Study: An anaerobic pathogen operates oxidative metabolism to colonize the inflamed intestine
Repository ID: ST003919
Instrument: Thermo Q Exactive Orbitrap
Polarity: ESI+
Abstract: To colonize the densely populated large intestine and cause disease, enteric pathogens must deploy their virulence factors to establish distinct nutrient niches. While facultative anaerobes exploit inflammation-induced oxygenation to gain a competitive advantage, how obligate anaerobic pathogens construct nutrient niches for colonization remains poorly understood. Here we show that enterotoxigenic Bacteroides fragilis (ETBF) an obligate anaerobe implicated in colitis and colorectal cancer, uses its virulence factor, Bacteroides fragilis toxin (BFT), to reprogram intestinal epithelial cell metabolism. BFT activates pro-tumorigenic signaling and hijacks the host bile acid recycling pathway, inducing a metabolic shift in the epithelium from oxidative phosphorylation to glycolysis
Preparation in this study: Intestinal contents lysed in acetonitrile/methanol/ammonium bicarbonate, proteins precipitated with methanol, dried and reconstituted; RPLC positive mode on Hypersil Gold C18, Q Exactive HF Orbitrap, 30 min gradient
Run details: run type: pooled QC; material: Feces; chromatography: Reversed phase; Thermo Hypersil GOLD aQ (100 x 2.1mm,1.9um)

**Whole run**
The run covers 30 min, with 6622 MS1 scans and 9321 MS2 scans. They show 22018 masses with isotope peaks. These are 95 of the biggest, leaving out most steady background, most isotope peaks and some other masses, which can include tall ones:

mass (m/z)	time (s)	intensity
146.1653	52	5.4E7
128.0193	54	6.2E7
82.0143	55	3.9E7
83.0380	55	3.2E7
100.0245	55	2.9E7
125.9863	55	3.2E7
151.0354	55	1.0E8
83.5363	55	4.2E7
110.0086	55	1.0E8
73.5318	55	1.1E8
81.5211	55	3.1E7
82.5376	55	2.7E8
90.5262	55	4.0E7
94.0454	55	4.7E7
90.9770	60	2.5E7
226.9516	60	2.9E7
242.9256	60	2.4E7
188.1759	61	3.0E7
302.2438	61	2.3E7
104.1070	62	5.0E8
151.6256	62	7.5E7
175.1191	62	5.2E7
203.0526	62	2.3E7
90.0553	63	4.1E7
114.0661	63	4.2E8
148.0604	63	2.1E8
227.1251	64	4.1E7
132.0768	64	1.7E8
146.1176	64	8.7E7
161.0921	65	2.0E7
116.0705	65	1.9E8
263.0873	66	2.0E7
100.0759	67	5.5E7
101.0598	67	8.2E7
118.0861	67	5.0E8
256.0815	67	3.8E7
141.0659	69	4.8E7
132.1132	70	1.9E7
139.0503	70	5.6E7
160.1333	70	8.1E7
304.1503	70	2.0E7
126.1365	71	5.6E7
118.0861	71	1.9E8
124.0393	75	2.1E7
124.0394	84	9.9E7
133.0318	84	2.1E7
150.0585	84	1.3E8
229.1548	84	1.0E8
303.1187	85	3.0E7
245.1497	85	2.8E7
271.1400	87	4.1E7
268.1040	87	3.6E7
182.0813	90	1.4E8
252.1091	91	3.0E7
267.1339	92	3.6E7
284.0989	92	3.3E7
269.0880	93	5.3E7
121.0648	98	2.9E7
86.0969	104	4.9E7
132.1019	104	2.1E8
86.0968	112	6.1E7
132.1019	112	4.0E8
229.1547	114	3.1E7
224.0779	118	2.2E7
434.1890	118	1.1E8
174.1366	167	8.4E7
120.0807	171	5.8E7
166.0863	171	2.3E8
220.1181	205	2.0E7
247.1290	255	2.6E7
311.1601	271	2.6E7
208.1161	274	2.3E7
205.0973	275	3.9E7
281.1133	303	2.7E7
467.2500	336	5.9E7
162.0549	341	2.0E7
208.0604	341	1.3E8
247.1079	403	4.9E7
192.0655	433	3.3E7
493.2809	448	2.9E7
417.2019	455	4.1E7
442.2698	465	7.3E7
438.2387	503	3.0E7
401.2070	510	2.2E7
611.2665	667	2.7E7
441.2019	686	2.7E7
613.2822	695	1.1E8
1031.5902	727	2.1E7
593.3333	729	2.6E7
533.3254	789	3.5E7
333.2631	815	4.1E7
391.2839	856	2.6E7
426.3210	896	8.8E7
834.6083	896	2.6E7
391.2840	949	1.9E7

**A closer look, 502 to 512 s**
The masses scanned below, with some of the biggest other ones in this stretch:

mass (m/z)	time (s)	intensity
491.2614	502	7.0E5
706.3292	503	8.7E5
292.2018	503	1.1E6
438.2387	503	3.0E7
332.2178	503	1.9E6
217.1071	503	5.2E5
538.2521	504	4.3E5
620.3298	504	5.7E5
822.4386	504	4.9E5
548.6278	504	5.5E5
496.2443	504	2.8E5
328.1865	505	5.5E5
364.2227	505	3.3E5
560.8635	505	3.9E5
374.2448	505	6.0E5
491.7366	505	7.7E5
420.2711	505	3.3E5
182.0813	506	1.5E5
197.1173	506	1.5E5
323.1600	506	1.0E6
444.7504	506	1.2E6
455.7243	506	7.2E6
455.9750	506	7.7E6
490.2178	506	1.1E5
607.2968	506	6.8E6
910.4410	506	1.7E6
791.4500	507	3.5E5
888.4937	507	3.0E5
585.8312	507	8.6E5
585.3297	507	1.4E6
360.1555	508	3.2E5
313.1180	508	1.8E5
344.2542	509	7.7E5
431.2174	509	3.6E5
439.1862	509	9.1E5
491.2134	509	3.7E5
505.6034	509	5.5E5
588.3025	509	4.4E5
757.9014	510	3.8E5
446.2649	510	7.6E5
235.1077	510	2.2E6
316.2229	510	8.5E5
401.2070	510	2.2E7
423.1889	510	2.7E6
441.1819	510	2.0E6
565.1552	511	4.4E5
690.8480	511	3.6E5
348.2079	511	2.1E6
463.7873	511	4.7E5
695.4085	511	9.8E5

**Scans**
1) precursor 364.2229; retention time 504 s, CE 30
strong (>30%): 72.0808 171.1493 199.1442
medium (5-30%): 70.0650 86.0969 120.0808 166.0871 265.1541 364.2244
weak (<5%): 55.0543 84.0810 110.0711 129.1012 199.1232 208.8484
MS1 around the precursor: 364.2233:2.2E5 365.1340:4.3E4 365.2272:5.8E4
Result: Likely Val-Val-Phe, CC(C)C(N)C(=O)NC(C(=O)NC(Cc1ccccc1)C(=O)O)C(C)C or a close isomer (C19H29N3O4, [M+H]+). Confidence 0.76.
Peaks: m/z 364.2244 C19H30N3O4+ (precursor); m/z 265.1541 C14H21N2O3+ loss of C5H9NO; m/z 199.1442 C10H19N2O2+; m/z 171.1493 C9H19N2O+; m/z 166.0871 C9H12NO2+; m/z 120.0808 C8H10N+; m/z 86.0969 C5H12N+; m/z 72.0808 C4H10N+; m/z 70.0650 C4H8N+

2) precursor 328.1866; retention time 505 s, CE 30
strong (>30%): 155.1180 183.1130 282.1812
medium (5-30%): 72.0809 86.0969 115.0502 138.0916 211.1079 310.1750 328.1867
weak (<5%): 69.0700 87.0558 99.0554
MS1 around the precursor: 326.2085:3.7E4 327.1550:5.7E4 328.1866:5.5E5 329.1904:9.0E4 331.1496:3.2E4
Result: Tentative composition C15H26N3O5+. Confidence 0.77.
Peaks: m/z 328.1867 C15H26N3O5+ (precursor); m/z 282.1812 C14H24N3O3+ loss of CH2O2; m/z 211.1079 C10H15N2O3+; m/z 183.1130 C9H15N2O2+; m/z 155.1180 C8H15N2O+; m/z 138.0916 C8H12NO+; m/z 115.0502 C4H7N2O2+; m/z 86.0969 C5H12N+; m/z 72.0809 C4H10N+

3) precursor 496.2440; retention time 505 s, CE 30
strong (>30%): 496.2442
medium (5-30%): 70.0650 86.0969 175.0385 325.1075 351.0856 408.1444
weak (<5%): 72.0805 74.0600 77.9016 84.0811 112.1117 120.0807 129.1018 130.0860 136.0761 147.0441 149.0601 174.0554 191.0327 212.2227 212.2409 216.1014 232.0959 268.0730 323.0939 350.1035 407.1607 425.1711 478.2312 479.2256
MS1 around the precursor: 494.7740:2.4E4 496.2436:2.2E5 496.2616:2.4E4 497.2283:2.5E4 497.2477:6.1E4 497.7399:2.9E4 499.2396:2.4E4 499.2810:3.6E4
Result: C27H34N3O6+; most likely C27H33N3O6 as [M+H]+. No structure assigned. Confidence 0.94.
Chance of each structure for C27H33N3O6 [M+H]+: COc1ccc2cc1Oc1cc(cc(OC)c1O)C=CC(=O)NCCCCNCCCNC(=O)C=C2, p=0.07; COc1cc2ccc1Oc1cc(cc(OC)c1O)C=CC(=O)NCCCCNCCCNC(=O)C=C2 (in silico), p=0.05; COc1c2ccc(c1OC)Oc1cc(ccc1O)C=CC(=O)NCCCNCCCCNC(=O)C=C2, p=0.04; none of these, p=0.84
Peaks: m/z 496.2442 C27H34N3O6+ (precursor); m/z 425.1711 C23H25N2O6+ loss of C4H9N; m/z 408.1444 C23H22NO6+ loss of C4H12N2; m/z 407.1607 C23H23N2O5+ loss of C4H11NO; m/z 351.0856 C20H15O6+; m/z 350.1035 C20H16NO5+; m/z 325.1075 C19H17O5+; m/z 216.1014 C13H14NO2+; m/z 175.0385 C10H7O3+; m/z 174.0554 C10H8NO2+; m/z 149.0601 C9H9O2+; m/z 147.0441 C9H7O2+; m/z 136.0761 C8H10NO+; m/z 130.0860 C6H12NO2+; m/z 129.1018 C6H13N2O+; m/z 120.0807 C8H10N+; m/z 112.1117 C7H14N+; m/z 86.0969 C5H12N+; m/z 84.0811 C5H10N+; m/z 74.0600 C3H8NO+; m/z 72.0805 C4H10N+; m/z 70.0650 C4H8N+

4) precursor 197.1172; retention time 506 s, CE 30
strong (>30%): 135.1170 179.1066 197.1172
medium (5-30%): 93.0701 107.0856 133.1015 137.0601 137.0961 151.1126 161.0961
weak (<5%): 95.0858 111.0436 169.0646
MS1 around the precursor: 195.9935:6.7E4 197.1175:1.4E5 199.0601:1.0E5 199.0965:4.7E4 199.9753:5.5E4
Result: Putatively Loliolide (C11H16O3, [M+H]+): CC1(C)CC(O)CC2(C)OC(=O)C=C12.
Peaks: m/z 197.1172 C11H17O3+ (precursor); m/z 179.1066 C11H15O2+ loss of H2O; m/z 161.0961 C11H13O+ loss of 2 H2O; m/z 151.1126 C10H15O+ loss of CH2O2; m/z 137.0961 C9H13O+ loss of C2H4O2; m/z 137.0601 C8H9O2+ loss of C3H8O; m/z 135.1170 C10H15+ loss of CH2O3; m/z 133.1015 C10H13+ loss of CH2O2 + H2O; m/z 107.0856 C8H11+ loss of C3H6O3; m/z 95.0858 C7H11+; m/z 93.0701 C7H9+

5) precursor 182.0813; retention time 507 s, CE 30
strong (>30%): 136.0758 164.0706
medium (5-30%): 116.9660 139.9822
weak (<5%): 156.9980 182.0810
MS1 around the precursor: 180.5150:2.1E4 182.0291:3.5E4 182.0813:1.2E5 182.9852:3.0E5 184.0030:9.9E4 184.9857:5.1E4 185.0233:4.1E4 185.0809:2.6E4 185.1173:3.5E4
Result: C9H12NO3+; most likely C9H11NO3 as [M+H]+. No structure assigned. Confidence 0.85.
Chance of each structure for C9H11NO3 [M+H]+: Tyrosine, NC(Cc1ccc(O)cc1)C(=O)O, p=0.13; none of these, p=0.87
Peaks: m/z 182.0810 C9H12NO3+ (precursor); m/z 164.0706 C9H10NO2+ loss of H2O; m/z 136.0758 C8H10NO+ loss of CH2O2

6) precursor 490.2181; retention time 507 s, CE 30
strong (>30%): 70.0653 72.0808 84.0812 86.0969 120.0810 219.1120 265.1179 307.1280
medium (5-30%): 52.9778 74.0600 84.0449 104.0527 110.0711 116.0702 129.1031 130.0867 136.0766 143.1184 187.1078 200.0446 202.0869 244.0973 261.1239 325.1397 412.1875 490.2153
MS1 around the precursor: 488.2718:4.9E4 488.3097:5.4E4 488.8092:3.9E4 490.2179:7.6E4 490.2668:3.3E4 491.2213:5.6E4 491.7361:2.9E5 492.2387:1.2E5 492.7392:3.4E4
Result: Small ions: 143.1184 C7H15N2O+, 130.0867 C6H12NO2+, 120.0810 C8H10N+, 116.0702 C5H10NO2+, 110.0711 C5H8N3+, 86.0969 C5H12N+, 84.0812 C5H10N+, 84.0449 C4H6NO+, 74.0600 C3H8NO+, 72.0808 C4H10N+, 70.0653 C4H8N+. No confident formula. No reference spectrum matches.

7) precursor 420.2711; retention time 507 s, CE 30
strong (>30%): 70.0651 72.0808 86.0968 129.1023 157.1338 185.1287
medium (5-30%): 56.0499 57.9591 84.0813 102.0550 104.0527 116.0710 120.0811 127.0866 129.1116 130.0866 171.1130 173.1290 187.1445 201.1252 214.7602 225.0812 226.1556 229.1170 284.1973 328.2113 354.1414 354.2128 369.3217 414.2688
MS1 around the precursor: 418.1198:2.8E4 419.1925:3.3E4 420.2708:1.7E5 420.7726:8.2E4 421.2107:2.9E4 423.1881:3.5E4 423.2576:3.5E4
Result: Small ions: 173.1290 C8H17N2O2+, 171.1130 C8H15N2O2+, 157.1338 C8H17N2O+, 130.0866 C6H12NO2+, 129.1023 C6H13N2O+, 127.0866 C6H11N2O+, 120.0811 C8H10N+, 116.0710 C5H10NO2+, 102.0550 C4H8NO2+, 86.0968 C5H12N+, 84.0813 C5H10N+, 72.0808 C4H10N+, 70.0651 C4H8N+, 56.0499 C3H6N+. No confident formula. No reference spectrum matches.

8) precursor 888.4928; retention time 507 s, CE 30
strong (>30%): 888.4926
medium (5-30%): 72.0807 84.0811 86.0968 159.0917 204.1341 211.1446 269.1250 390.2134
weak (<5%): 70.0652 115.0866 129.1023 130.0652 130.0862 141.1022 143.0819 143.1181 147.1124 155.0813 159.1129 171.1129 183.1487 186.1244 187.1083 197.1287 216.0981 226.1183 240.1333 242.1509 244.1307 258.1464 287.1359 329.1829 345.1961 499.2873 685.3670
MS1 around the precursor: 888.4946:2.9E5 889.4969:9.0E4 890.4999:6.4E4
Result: Tentative composition C41H66N11O11+. Confidence 0.65.
Peaks: m/z 888.4926 C41H66N11O11+ (precursor); m/z 685.3670 C33H49N8O8+; m/z 258.1464 C12H16N7+; m/z 244.1307 C11H14N7+; m/z 242.1509 C11H20N3O3+; m/z 226.1183 C10H16N3O3+; m/z 216.0981 C8H14N3O4+; m/z 211.1446 C11H19N2O2+; m/z 204.1341 C8H18N3O3+; m/z 197.1287 C10H17N2O2+; m/z 187.1083 C8H15N2O3+; m/z 186.1244 C8H16N3O2+; m/z 183.1487 C10H19N2O+; m/z 171.1129 C8H15N2O2+; m/z 159.1129 C7H15N2O2+; m/z 159.0917 C10H11N2+; m/z 155.0813 C7H11N2O2+; m/z 147.1124 C6H15N2O2+; m/z 143.1181 C7H15N2O+; m/z 143.0819 C6H11N2O2+; m/z 141.1022 C7H13N2O+; m/z 130.0862 C6H12NO2+; m/z 130.0652 C9H8N+; m/z 129.1023 C6H13N2O+; m/z 115.0866 C5H11N2O+; m/z 86.0968 C5H12N+; m/z 84.0811 C5H10N+; m/z 72.0807 C4H10N+; m/z 70.0652 C4H8N+

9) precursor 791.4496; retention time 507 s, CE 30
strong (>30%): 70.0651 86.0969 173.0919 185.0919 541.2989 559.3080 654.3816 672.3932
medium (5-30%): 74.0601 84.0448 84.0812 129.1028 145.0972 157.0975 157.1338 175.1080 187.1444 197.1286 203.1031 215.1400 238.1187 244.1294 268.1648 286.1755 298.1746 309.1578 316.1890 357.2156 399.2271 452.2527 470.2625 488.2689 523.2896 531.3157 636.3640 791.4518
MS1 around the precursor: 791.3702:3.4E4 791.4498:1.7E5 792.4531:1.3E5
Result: Small ions: 173.0919 C7H13N2O3+, 157.1338 C8H17N2O+, 157.0975 C7H13N2O2+, 145.0972 C6H13N2O2+, 129.1028 C6H13N2O+, 86.0969 C5H12N+, 84.0812 C5H10N+, 84.0448 C4H6NO+, 74.0601 C3H8NO+, 70.0651 C4H8N+. No confident formula. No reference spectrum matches.

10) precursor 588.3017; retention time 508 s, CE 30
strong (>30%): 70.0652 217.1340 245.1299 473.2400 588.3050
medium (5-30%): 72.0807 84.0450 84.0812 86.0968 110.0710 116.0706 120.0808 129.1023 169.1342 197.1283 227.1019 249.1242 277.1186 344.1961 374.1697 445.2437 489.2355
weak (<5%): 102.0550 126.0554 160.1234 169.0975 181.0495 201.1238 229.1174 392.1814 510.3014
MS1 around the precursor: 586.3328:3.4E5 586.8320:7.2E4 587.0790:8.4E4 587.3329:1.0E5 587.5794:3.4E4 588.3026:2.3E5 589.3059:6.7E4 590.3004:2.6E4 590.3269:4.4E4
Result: C29H42N5O8+; most likely C29H41N5O8 as [M+H]+. No structure assigned. Confidence 0.99.
Chance of each structure for C29H41N5O8 [M+H]+: CC(C)C(N)C(=O)N1CCCC1C(=O)NC(Cc1ccccc1)C(=O)NC(CCC(=O)O)C(=O)N1CCCC1C(=O)O (in silico), p=0.21; none of these, p=0.79
Peaks: m/z 588.3050 C29H42N5O8+ (precursor); m/z 489.2355 C24H33N4O7+ loss of C5H9NO; m/z 473.2400 C24H33N4O6+; m/z 445.2437 C23H33N4O5+; m/z 392.1814 C19H26N3O6+; m/z 374.1697 C16H26N2O8+•; m/z 344.1961 C19H26N3O3+; m/z 277.1186 C14H17N2O4+; m/z 249.1242 C13H17N2O3+; m/z 227.1019 C10H15N2O4+; m/z 217.1340 C13H17N2O+; m/z 201.1238 C9H17N2O3+; m/z 197.1283 C10H17N2O2+; m/z 169.1342 C9H17N2O+; m/z 129.1023 C6H13N2O+; m/z 126.0554 C6H8NO2+; m/z 120.0808 C8H10N+; m/z 116.0706 C5H10NO2+; m/z 110.0710 C5H8N3+; m/z 102.0550 C4H8NO2+; m/z 86.0968 C5H12N+; m/z 84.0812 C5H10N+; m/z 84.0450 C4H6NO+; m/z 72.0807 C4H10N+; m/z 70.0652 C4H8N+

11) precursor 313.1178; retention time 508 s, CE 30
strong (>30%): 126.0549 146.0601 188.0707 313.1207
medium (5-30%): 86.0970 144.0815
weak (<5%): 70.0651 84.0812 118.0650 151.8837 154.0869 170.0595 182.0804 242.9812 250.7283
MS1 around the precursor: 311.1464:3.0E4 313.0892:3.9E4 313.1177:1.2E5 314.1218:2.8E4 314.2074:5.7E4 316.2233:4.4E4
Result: C17H17N2O4+; most likely C17H16N2O4 as [M+H]+. No structure assigned. Confidence 0.99.
Chance of each structure for C17H16N2O4 [M+H]+: Calipyridone C, Cc1cc(O)cc(=O)n1C(Cc1c[nH]c2ccccc12)C(=O)O, p=0.50; none of these, p=0.50
Peaks: m/z 313.1207 C17H17N2O4+ (precursor); m/z 188.0707 C11H10NO2+; m/z 146.0601 C9H8NO+; m/z 144.0815 C10H10N+; m/z 126.0549 C6H8NO2+; m/z 118.0650 C8H8N+

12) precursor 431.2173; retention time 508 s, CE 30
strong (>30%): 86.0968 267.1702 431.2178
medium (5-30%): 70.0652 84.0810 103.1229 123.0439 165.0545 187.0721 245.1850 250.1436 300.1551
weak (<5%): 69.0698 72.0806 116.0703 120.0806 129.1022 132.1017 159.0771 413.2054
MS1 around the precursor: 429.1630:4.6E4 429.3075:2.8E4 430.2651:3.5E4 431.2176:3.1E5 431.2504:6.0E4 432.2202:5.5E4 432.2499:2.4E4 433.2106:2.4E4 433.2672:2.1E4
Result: C23H31N2O6+; most likely C23H30N2O6 as [M+H]+. No structure assigned. Confidence 0.96.
Chance of each structure for C23H30N2O6 [M+H]+: O=C(CCc1ccc(O)c(O)c1)NCCCCCNC(=O)CCc1ccc(O)c(O)c1 (in silico), p=0.20; none of these, p=0.80
Peaks: m/z 431.2178 C23H31N2O6+ (precursor); m/z 267.1702 C14H23N2O3+; m/z 250.1436 C14H20NO3+; m/z 187.0721 C7H11N2O4+; m/z 165.0545 C9H9O3+; m/z 123.0439 C7H7O2+; m/z 103.1229 C5H15N2+; m/z 86.0968 C5H12N+; m/z 84.0810 C5H10N+; m/z 72.0806 C4H10N+; m/z 70.0652 C4H8N+; m/z 69.0698 C5H9+

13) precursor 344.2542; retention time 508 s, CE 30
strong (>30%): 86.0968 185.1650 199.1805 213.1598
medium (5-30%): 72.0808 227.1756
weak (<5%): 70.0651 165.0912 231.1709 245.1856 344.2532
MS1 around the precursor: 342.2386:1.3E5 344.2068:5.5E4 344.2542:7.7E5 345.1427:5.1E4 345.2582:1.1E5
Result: C17H34N3O4+; most likely C17H33N3O4 as [M+H]+. No structure assigned. Confidence 0.98.
Chance of each structure for C17H33N3O4 [M+H]+: Val-Ile-Ile, CCC(C)C(NC(=O)C(NC(=O)C(N)C(C)C)C(C)CC)C(=O)O, p=0.06; Val-Ile-Leu, CCC(C)C(NC(=O)C(N)C(C)C)C(=O)NC(CC(C)C)C(=O)O, p=0.04; Val-Leu-Ile, CCC(C)C(NC(=O)C(CC(C)C)NC(=O)C(N)C(C)C)C(=O)O, p=0.03; none of these, p=0.87
Peaks: m/z 344.2532 C17H34N3O4+ (precursor); m/z 245.1856 C12H25N2O3+ loss of C5H9NO; m/z 227.1756 C12H23N2O2+; m/z 213.1598 C11H21N2O2+; m/z 199.1805 C11H23N2O+; m/z 185.1650 C10H21N2O+; m/z 86.0968 C5H12N+; m/z 72.0808 C4H10N+

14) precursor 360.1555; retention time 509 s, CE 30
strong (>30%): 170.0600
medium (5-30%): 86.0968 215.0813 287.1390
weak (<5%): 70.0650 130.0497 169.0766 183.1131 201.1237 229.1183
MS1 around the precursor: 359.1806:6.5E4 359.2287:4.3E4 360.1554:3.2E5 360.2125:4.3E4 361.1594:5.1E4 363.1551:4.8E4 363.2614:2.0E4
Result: Formula only (level 4): C18H21N3O5, [M+H]+.
Peaks: m/z 287.1390 C16H19N2O3+ loss of C2H3NO2; m/z 215.0813 C12H11N2O2+; m/z 170.0600 C11H8NO+; m/z 86.0968 C5H12N+

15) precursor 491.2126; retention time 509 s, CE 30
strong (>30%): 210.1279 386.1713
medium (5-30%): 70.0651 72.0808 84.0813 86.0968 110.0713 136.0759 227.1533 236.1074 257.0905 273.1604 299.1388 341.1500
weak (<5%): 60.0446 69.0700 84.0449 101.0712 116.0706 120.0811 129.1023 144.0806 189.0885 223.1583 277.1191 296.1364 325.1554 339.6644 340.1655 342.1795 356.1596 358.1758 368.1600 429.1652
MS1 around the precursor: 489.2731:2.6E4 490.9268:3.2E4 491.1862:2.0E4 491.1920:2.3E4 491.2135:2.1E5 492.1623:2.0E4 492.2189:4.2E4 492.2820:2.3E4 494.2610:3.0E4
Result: Small ions: 136.0759 C8H10NO+, 110.0713 C5H8N3+, 86.0968 C5H12N+, 84.0813 C5H10N+, 72.0808 C4H10N+, 70.0651 C4H8N+. No confident formula. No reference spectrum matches.

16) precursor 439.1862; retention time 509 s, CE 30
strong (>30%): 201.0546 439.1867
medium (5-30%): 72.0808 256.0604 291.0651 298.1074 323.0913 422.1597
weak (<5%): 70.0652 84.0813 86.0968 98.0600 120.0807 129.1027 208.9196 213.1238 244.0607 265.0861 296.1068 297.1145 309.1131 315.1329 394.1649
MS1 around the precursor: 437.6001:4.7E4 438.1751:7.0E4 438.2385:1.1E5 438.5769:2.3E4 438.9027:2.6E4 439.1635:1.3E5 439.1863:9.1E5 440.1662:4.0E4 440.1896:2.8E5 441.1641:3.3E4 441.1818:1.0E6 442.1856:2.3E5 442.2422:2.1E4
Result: Tentative composition C24H27N2O6+. Confidence 0.88.
Peaks: m/z 439.1867 C24H27N2O6+ (precursor); m/z 422.1597 C24H24NO6+ loss of NH3; m/z 394.1649 C23H24NO5+ loss of CH3NO; m/z 323.0913 C19H15O5+; m/z 298.1074 C17H16NO4+; m/z 291.0651 C18H11O4+; m/z 256.0604 C14H10NO4+; m/z 201.0546 C12H9O3+; m/z 86.0968 C5H12N+; m/z 72.0808 C4H10N+; m/z 70.0652 C4H8N+

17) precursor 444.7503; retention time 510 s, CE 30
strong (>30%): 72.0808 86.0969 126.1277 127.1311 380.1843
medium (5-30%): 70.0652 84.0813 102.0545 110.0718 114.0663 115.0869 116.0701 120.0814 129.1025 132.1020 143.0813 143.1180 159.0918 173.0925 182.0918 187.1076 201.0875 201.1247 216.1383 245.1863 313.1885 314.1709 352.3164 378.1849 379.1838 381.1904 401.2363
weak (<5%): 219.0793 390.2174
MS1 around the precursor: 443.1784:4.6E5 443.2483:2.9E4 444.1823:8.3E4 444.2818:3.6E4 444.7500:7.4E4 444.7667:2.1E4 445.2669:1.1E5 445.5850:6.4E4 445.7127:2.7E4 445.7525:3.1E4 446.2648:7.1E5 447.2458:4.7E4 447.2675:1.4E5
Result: Small ions: 173.0925 C7H13N2O3+, 159.0918 C10H11N2+, 143.1180 C7H15N2O+, 143.0813 C6H11N2O2+, 132.1020 C6H14NO2+, 129.1025 C6H13N2O+, 126.1277 C8H16N+, 120.0814 C8H10N+, 115.0869 C5H11N2O+, 114.0663 C4H8N3O+, 110.0718 C5H8N3+, 86.0969 C5H12N+, 84.0813 C5H10N+, 72.0808 C4H10N+, 70.0652 C4H8N+. No confident formula. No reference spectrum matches. The spectrum may be mixed.

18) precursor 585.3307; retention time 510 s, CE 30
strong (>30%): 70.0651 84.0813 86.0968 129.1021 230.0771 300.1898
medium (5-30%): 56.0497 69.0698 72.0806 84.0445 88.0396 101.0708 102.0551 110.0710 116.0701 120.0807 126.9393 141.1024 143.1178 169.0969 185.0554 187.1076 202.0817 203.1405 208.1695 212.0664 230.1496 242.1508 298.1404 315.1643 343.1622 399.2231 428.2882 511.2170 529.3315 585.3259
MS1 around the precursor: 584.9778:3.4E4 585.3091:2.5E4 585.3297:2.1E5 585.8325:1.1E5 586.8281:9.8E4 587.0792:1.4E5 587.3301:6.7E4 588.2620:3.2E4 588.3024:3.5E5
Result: Small ions: 169.0969 C8H13N2O2+, 143.1178 C7H15N2O+, 141.1024 C7H13N2O+, 129.1021 C6H13N2O+, 120.0807 C8H10N+, 110.0710 C5H8N3+, 102.0551 C4H8NO2+, 101.0708 C4H9N2O+, 88.0396 C3H6NO2+, 86.0968 C5H12N+, 84.0813 C5H10N+, 84.0445 C4H6NO+, 72.0806 C4H10N+, 70.0651 C4H8N+, 69.0698 C5H9+, 56.0497 C3H6N+. No confident formula. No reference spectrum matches.

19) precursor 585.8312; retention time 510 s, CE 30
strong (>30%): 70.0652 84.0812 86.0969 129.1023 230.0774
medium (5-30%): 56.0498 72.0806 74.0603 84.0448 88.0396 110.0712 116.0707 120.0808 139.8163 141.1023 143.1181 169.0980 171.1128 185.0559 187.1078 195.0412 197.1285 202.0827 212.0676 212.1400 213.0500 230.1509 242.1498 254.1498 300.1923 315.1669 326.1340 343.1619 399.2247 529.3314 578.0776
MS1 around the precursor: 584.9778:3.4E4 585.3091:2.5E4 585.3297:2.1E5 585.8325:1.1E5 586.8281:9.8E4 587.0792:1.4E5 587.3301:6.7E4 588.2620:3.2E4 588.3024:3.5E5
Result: Small ions: 171.1128 C8H15N2O2+, 143.1181 C7H15N2O+, 141.1023 C7H13N2O+, 129.1023 C6H13N2O+, 120.0808 C8H10N+, 116.0707 C5H10NO2+, 110.0712 C5H8N3+, 88.0396 C3H6NO2+, 86.0969 C5H12N+, 84.0812 C5H10N+, 84.0448 C4H6NO+, 74.0603 C3H8NO+, 72.0806 C4H10N+, 70.0652 C4H8N+, 56.0498 C3H6N+. No confident formula. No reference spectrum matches. The spectrum may be mixed.

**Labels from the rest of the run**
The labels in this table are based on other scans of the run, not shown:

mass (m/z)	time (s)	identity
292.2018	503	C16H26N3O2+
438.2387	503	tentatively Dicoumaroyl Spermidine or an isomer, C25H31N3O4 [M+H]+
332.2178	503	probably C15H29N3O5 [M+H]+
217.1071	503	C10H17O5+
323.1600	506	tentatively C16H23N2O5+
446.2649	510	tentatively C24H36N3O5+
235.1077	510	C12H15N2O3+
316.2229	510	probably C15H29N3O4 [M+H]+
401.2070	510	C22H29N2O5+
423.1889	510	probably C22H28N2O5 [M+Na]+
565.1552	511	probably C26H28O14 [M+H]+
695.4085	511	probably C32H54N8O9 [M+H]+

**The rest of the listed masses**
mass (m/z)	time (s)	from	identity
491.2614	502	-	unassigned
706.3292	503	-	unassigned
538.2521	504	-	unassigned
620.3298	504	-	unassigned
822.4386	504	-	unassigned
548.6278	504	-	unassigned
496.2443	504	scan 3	probably C27H33N3O6 [M+H]+
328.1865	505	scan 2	tentatively C15H26N3O5+
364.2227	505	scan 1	likely Val-Val-Phe or an isomer, C19H29N3O4 [M+H]+
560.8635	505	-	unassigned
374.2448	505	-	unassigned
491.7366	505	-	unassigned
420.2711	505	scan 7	unassigned
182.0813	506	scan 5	probably C9H11NO3 [M+H]+
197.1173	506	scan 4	putatively Loliolide, C11H16O3 [M+H]+
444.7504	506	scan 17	unassigned
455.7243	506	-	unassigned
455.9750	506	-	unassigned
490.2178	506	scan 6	unassigned
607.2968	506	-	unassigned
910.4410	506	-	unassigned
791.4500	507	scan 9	unassigned
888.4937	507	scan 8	tentatively C41H66N11O11+
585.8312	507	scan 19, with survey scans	probably an isotope peak of 585.3297
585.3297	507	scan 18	unassigned
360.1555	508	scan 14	probably C18H21N3O5 [M+H]+
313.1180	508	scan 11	probably C17H16N2O4 [M+H]+
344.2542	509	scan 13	probably C17H33N3O4 [M+H]+
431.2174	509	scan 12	probably C23H30N2O6 [M+H]+
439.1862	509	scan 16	tentatively C24H27N2O6+
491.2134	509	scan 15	unassigned
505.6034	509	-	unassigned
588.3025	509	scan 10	probably C29H41N5O8 [M+H]+
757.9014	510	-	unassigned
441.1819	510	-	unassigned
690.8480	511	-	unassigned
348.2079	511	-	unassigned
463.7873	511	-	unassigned